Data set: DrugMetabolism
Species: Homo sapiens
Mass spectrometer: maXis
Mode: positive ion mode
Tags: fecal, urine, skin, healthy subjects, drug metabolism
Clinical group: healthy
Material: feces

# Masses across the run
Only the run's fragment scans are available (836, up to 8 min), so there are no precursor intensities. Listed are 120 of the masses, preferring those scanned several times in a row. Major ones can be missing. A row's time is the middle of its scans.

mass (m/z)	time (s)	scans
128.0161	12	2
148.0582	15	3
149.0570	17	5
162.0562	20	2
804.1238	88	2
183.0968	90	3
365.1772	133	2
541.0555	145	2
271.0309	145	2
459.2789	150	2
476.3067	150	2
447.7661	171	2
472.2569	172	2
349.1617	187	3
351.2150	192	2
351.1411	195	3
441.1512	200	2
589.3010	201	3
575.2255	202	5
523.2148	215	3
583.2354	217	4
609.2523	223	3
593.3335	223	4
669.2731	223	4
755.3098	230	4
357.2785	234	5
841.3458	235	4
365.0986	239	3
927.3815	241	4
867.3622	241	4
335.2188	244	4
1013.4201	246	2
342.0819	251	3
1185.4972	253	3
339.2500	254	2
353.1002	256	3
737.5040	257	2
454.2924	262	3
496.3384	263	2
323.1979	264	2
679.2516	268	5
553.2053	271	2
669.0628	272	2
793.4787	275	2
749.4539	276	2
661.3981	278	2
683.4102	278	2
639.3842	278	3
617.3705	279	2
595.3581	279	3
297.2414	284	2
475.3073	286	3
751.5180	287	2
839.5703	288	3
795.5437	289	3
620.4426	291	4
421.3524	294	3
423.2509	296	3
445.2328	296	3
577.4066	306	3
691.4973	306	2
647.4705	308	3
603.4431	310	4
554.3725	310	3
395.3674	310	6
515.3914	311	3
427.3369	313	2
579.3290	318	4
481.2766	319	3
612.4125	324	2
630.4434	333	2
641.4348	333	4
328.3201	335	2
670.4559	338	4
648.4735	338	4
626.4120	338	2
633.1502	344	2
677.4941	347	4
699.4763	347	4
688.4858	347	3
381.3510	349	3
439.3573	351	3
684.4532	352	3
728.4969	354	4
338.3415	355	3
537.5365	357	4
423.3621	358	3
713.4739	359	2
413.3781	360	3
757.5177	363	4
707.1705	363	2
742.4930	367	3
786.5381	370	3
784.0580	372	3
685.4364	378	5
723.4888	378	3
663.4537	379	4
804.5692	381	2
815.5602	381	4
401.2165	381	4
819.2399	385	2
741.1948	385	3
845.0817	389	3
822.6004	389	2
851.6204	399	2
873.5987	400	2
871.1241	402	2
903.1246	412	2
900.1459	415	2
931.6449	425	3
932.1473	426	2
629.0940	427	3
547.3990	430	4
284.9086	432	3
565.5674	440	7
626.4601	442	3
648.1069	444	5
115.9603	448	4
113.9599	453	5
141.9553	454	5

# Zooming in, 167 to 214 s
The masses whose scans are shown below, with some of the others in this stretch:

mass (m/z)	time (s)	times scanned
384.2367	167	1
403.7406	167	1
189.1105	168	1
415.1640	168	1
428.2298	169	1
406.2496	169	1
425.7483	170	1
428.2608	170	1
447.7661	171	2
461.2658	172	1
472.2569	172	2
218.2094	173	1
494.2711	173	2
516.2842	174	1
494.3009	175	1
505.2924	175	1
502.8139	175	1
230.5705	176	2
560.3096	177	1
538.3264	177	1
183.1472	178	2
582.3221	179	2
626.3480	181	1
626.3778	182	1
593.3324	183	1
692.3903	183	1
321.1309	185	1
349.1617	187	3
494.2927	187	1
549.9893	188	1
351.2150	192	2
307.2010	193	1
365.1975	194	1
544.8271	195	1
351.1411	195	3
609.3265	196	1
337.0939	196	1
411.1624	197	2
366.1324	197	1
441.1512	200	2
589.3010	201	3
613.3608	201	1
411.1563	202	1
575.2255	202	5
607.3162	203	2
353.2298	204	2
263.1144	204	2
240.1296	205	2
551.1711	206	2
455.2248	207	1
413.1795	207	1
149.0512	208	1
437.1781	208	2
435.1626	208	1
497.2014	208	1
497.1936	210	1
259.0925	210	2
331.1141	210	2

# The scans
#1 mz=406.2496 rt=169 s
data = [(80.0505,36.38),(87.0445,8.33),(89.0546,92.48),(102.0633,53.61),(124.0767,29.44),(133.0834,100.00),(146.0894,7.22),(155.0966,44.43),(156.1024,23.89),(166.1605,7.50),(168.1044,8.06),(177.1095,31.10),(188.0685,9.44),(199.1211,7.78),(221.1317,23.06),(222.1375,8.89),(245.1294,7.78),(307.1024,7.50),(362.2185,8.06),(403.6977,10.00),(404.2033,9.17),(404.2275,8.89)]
Small ions: 124.0767 C7H10NO+, 87.0445 C4H7O2+, 80.0505 C5H6N+.

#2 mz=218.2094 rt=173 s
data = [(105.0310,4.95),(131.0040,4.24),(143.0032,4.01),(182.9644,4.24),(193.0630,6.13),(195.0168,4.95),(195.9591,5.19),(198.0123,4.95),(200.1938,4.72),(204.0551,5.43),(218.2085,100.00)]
Ion formula probably C12H28NO2+. This scan alone may not settle the call.

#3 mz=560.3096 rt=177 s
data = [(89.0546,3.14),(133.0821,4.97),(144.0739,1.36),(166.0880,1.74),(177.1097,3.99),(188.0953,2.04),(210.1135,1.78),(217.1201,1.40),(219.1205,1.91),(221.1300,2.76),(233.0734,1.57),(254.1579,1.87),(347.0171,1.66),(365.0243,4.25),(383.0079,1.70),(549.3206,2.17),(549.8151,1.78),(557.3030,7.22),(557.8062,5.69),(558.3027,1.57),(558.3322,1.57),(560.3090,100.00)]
Ion formula probably C27H46NO11+. This scan alone may not settle the call.

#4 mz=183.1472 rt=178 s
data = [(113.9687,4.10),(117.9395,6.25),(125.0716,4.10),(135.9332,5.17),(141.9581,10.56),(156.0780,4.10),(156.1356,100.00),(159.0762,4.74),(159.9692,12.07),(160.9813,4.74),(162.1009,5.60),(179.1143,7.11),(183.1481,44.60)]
The ion is C10H19N2O+. This scan alone may not settle the call. Much of the strong signal is not assigned to this ion.

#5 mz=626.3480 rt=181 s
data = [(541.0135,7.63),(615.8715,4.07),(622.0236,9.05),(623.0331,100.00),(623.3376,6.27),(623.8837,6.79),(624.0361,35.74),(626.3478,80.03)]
Ion formula probably C32H52NO11+. This scan alone may not settle the call. Much of the strong signal is not assigned to this ion.

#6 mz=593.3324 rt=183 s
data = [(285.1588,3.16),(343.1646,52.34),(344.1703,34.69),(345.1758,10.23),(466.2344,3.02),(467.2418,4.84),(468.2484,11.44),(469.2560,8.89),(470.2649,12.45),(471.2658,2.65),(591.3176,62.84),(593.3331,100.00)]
C33H45N4O6+; most likely C33H44N4O6 as [M+H]+. No structure assigned. Likely class: Tetrapyrroles and derivatives.
Annotated peaks: m/z 285.1588 C17H21N2O2+; m/z 467.2418 C28H35O6+; m/z 469.2560 C28H37O6+; m/z 593.3331 C33H45N4O6+ (precursor)
Ranked candidates for C33H44N4O6 [M+H]+: 0.12 CCC1=C(C)C(=O)NC1CC1=NC(=Cc2[nH]c(CC3NC(=O)C(CC)C3C)c(C)c2CCC(=O)O)C(CCC(=O)O)=C1C (in silico); 0.04 CCC=C(C)C(Cc1[nH]c(C=C2N=C(CC3NC(=O)C(C)=C3CC)C(C)=C2CCC(=O)O)c(CCC(=O)O)c1C)NC=O; 0.84 other

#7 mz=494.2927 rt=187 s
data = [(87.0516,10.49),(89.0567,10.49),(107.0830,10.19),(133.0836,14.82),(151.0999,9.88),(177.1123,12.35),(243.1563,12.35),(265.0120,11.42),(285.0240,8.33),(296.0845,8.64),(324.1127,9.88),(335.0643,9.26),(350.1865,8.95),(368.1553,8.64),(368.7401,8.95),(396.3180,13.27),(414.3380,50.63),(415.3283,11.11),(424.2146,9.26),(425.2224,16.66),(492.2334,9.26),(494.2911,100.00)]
Ion formula probably C27H44NO5S+. This scan alone may not settle the call.

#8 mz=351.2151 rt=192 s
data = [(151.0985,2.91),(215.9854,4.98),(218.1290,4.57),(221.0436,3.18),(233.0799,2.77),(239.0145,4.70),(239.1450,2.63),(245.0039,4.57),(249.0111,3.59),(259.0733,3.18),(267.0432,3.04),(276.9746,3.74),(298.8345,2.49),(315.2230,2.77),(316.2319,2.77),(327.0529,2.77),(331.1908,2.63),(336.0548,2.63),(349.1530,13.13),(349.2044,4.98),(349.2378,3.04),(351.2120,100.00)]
Ion formula probably C18H32NaO5+. This scan alone may not settle the call.

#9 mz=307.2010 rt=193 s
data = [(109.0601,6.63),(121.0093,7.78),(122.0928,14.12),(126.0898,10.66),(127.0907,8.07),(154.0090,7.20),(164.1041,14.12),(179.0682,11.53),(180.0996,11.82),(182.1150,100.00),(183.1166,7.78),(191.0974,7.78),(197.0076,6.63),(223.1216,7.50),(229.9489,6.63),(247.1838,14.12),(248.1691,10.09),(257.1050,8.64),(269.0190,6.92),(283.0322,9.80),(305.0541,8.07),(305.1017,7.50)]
Ranked ion formulas (unconfirmed): C17H27N2O3+, score 0.19.

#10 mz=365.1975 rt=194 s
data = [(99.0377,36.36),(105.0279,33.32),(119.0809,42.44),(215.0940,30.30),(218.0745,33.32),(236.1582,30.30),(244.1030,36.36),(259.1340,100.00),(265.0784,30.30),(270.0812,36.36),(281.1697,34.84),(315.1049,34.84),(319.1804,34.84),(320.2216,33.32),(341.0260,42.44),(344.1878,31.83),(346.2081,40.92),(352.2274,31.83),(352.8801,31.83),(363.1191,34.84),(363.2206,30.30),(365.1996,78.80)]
Ion formula probably C20H29O6+. This scan alone may not settle the call.

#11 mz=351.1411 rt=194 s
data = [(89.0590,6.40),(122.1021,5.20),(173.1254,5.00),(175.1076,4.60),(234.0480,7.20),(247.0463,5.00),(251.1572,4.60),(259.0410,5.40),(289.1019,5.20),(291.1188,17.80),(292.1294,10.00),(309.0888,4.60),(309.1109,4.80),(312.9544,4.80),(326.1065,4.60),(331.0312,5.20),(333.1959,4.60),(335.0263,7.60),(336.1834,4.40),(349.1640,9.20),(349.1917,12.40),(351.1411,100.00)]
Ion formula probably C16H24NaO7+.

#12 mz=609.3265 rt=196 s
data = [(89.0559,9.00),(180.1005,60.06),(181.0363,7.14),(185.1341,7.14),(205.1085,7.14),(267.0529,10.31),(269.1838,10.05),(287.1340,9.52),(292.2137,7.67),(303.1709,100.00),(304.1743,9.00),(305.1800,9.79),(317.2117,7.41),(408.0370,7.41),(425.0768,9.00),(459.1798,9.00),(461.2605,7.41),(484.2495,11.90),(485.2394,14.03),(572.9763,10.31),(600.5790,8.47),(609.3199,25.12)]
C33H45N4O7+; most likely C33H44N4O7 as [M+H]+. No structure assigned. Likely class: Tetrapyrroles and derivatives. This scan alone may not settle the call.
Annotated peaks: m/z 180.1005 C10H14NO2+; m/z 205.1085 C10H13N4O+; m/z 269.1838 C14H25N2O3+; m/z 287.1340 C11H19N4O5+; m/z 305.1800 C12H25N4O5+; m/z 317.2117 C20H29O3+; m/z 484.2495 C31H34NO4+; m/z 609.3199 C33H45N4O7+ (precursor)
Ranked candidates for C33H44N4O7 [M+H]+: 0.22 CCC1=C(C)C(Cc2[nH]c(Cc3[nH]c(CC4NC(=O)C(C)=C4CCO)c(C)c3CCC(=O)O)c(CCC(=O)O)c2C)NC1=O; 0.03 CC=C1C(=O)NC(Cc2[nH]c(Cc3[nH]c(=CC4NC(=O)C(C)C4CC)c(=CO)c3CCC(=O)O)c(CCC(=O)O)c2C)C1C; 0.03 CCC1C(=O)NC(Cc2[nH]c(Cc3[nH]c(C=C4NC(=O)C(C)C4CC)c(C)c3CCC(=O)O)c(CCC(=O)O)c2C)C1=CO; 0.72 other

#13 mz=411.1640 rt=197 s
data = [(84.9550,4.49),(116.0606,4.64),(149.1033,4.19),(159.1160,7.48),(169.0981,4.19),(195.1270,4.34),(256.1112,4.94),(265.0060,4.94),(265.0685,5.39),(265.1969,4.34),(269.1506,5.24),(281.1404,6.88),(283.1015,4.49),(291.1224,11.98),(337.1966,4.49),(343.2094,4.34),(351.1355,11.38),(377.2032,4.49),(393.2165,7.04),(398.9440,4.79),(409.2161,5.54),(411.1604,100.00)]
Ion formula probably C18H28NaO9+. This scan alone may not settle the call.

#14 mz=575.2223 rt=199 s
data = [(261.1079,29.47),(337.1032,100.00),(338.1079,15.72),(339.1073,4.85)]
Ion formula probably C31H36NaO9+.
Annotated peaks: m/z 261.1079 C13H18NaO4+

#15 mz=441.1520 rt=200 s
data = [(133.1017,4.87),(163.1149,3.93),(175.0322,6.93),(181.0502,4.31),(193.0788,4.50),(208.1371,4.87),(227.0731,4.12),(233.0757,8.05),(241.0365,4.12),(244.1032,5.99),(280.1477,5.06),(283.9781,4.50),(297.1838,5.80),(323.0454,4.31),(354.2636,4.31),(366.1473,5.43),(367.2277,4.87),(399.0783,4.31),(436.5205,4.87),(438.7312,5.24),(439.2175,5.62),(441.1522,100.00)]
Ion formula probably C22H26NaO8+. This scan alone may not settle the call.

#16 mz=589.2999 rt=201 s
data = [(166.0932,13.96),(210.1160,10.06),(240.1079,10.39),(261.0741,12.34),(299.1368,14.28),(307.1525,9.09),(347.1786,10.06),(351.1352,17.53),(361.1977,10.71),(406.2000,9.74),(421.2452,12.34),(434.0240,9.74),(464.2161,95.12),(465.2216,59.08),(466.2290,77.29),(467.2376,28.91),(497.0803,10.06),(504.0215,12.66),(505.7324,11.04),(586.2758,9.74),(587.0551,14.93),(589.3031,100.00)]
Ion formula probably C33H41N4O6+. This scan alone may not settle the call.
Annotated peaks: m/z 347.1786 C27H23+; m/z 406.2000 C25H28NO4+; m/z 465.2216 C28H33O6+; m/z 466.2290 C26H32N3O5+; m/z 589.3031 C33H41N4O6+ (precursor)
Ranked candidates for C33H40N4O6 [M+H]+: 0.25 C=CC1=C(C)C(CC2=NC(=Cc3[nH]c(CC4NC(=O)C(C)=C4CC)c(C)c3CCC(=O)O)C(CCC(=O)O)=C2C)NC1=O; 0.03 CCC1=C(C)C(C=c2[nH]c(=Cc3[nH]c(CC4NC(=O)C(C)=C4CC)c(C)c3CCC(=O)O)c(CCC(=O)O)c2C)=NC1=O; 0.72 other

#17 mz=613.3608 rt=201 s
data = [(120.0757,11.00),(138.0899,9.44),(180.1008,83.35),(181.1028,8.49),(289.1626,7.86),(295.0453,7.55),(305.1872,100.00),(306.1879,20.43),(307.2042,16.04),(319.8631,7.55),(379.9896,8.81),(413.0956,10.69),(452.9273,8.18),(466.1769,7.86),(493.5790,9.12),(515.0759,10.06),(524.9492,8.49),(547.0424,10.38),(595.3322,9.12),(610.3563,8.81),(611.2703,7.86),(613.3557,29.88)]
Ion formula probably C33H49N4O7+. This scan alone may not settle the call.
Annotated peaks: m/z 120.0757 C3H10N3O2+; m/z 138.0899 C8H12NO+; m/z 180.1008 C10H14NO2+; m/z 307.2042 C22H27O+; m/z 613.3557 C33H49N4O7+ (precursor)

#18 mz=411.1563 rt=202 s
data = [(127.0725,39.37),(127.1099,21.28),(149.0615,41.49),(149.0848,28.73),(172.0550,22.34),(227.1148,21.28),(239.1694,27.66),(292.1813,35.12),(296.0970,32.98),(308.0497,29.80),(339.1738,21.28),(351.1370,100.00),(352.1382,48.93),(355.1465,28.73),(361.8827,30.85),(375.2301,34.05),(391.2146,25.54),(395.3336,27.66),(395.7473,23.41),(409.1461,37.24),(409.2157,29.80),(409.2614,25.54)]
Losses from the precursor: C2H4O2 to 351.1370.

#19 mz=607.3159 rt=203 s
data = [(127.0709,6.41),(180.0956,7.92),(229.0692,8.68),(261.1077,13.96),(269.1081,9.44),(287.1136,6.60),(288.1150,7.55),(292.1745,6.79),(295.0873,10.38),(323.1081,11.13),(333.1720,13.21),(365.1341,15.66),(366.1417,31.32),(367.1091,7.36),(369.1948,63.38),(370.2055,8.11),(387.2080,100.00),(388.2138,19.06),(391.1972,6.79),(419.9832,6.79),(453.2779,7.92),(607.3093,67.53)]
Ion formula probably C33H43N4O7+. This scan alone may not settle the call.
Annotated peaks: m/z 180.0956 C5H14N3O4+; m/z 261.1077 C10H17N2O6+; m/z 288.1150 C11H18N3O6+; m/z 292.1745 C13H26NO6+; m/z 295.0873 C20H11N2O+; m/z 366.1417 C20H20N3O4+; m/z 369.1948 C25H25N2O+; m/z 607.3093 C33H43N4O7+ (precursor)

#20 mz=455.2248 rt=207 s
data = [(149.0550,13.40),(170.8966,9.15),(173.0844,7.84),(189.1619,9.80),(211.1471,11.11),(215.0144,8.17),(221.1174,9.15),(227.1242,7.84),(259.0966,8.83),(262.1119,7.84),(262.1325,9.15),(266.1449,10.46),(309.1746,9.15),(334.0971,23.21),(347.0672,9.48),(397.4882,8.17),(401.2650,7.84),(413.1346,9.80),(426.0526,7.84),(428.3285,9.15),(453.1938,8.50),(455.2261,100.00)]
The ion is C21H36NaO9+. Another ion of the same compound would help confirm this.

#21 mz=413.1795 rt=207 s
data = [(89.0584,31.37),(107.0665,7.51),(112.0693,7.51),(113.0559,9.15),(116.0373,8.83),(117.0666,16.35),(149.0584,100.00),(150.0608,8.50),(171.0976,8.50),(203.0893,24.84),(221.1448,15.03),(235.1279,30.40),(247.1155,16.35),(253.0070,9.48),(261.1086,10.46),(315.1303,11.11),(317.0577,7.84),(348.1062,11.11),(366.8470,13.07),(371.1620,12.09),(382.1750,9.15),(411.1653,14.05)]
C20H29O9+; most likely C20H28O9 as [M+H]+. No structure assigned. This scan alone may not settle the call.
Annotated peaks: m/z 89.0584 C4H9O2+; m/z 149.0584 C9H9O2+; m/z 203.0893 C9H15O5+; m/z 247.1155 C11H19O6+; m/z 261.1086 C15H17O4+

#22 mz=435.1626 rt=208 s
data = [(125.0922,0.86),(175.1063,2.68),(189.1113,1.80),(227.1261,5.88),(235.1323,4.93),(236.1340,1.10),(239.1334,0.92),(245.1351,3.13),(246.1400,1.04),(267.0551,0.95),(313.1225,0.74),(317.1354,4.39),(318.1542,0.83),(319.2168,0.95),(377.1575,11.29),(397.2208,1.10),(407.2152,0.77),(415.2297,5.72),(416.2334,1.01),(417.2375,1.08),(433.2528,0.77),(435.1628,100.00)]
Appears at about the same time as scan 21, and the two masses fit one molecule, C20H28O9, as [M+H]+ there and [M+Na]+ here. That would make the ion C20H28NaO9+.
Annotated peaks: m/z 125.0922 C6H14NaO+; m/z 189.1113 C9H17O4+; m/z 235.1323 C14H19O3+; m/z 313.1225 C13H22NaO7+; m/z 435.1628 C20H28NaO9+ (precursor)

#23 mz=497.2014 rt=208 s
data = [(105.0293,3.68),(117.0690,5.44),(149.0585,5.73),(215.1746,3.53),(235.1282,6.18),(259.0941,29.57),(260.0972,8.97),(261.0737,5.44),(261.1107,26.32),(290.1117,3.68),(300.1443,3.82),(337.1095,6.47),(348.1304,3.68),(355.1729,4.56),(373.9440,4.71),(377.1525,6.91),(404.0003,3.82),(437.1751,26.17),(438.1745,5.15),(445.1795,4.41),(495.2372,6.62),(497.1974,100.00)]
Ion formula probably C22H34NaO11+. This scan alone may not settle the call.
Annotated peaks: m/z 105.0293 C5H6NaO+; m/z 117.0690 C9H9+; m/z 149.0585 C9H9O2+; m/z 235.1282 C12H20NaO3+; m/z 377.1525 C18H26NaO7+; m/z 437.1751 C20H30NaO9+; m/z 497.1974 C22H34NaO11+ (precursor)

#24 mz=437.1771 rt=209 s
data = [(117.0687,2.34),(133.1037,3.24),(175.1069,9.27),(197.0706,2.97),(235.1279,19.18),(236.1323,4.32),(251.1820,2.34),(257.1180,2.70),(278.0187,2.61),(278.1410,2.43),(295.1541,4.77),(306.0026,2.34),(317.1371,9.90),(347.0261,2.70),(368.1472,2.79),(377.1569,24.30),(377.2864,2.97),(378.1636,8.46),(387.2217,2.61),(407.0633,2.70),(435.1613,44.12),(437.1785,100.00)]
Ion formula probably C20H30NaO9+.
Annotated peaks: m/z 175.1069 C10H16NaO+; m/z 235.1279 C12H20NaO3+; m/z 251.1820 C12H27O5+; m/z 295.1541 C16H23O5+; m/z 437.1785 C20H30NaO9+ (precursor)

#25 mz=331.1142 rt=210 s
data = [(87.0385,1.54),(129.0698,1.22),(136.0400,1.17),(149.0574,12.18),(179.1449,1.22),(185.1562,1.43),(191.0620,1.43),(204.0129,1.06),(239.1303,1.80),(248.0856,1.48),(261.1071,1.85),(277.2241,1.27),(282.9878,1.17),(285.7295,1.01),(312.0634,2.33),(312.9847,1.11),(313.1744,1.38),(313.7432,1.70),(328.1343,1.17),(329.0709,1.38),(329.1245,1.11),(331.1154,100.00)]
Ion formula probably C18H19O6+. This scan alone may not settle the call.

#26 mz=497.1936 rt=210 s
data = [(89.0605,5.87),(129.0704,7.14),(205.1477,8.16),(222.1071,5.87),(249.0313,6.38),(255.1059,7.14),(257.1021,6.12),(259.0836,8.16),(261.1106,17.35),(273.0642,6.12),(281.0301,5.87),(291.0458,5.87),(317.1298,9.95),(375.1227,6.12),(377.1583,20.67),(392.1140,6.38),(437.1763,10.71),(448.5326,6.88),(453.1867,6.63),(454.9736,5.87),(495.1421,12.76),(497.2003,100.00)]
Ion formula probably C22H34NaO11+. This scan alone may not settle the call.

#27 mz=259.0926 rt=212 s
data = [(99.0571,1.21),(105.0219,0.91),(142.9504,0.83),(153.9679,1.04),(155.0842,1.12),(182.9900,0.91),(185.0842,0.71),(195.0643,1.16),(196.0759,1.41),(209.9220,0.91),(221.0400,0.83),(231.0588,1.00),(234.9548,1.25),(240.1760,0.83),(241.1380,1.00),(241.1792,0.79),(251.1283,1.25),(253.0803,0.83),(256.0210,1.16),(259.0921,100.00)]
Ion formula probably C13H16NaO4+. This scan alone may not settle the call.

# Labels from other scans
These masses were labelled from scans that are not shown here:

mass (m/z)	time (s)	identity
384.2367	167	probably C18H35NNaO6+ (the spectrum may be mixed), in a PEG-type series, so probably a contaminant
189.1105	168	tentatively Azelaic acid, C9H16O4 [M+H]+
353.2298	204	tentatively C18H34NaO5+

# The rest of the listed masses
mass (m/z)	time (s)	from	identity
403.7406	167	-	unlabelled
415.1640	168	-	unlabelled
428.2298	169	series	probably an ethoxylated polymer, one of a series with steps of C2H4O
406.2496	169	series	probably an ethoxylated polymer, one of a series with steps of C2H4O
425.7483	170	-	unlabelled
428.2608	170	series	probably an ethoxylated polymer, one of a series with steps of C2H4O
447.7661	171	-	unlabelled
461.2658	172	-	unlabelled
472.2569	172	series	probably an ethoxylated polymer, one of a series with steps of C2H4O
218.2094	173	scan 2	tentatively C12H28NO2+
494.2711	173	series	probably an ethoxylated polymer, one of a series with steps of C2H4O
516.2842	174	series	probably an ethoxylated polymer, one of a series with steps of C2H4O
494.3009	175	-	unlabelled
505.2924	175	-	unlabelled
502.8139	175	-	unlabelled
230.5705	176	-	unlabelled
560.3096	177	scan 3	tentatively C27H46NO11+, in a PEG-type series, so probably a contaminant
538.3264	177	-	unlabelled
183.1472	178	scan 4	probably C10H19N2O+ (the spectrum may be mixed)
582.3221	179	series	probably an ethoxylated polymer, one of a series with steps of C2H4O
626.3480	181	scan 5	tentatively C32H52NO11+ (the spectrum may be mixed), in a PEG-type series, so probably a contaminant
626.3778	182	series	probably an ethoxylated polymer, one of a series with steps of C2H4O
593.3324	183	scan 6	probably C33H44N4O6 [M+H]+
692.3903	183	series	probably an ethoxylated polymer, one of a series with steps of C2H4O
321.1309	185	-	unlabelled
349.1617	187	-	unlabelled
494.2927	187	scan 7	tentatively C27H44NO5S+
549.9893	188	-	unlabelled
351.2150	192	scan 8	tentatively C18H32NaO5+
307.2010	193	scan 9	unlabelled
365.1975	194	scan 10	tentatively C20H29O6+
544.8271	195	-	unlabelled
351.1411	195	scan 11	tentatively C16H24NaO7+
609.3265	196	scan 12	probably C33H44N4O7 [M+H]+
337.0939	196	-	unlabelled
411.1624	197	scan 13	tentatively C18H28NaO9+
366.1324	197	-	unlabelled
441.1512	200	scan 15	tentatively C22H26NaO8+
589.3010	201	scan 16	tentatively C33H41N4O6+
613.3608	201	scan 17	tentatively C33H49N4O7+
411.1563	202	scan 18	unlabelled
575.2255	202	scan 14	tentatively C31H36NaO9+
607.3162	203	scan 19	tentatively C33H43N4O7+
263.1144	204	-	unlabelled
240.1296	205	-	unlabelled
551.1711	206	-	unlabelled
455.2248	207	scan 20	probably C21H36NaO9+
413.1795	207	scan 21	probably C20H28O9 [M+H]+
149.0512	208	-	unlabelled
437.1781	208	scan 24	tentatively C20H30NaO9+
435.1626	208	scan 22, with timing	probably [M+Na]+ of the molecule that gives 413.1795 (C20H28O9)
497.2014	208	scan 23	tentatively C22H34NaO11+
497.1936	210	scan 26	tentatively C22H34NaO11+
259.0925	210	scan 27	tentatively C13H16NaO4+
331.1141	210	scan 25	tentatively C18H19O6+

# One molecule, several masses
- At 207 s, 2 masses probably come from one molecule, C20H28O9: 413.1795 [M+H]+ and 435.1626 [M+Na]+.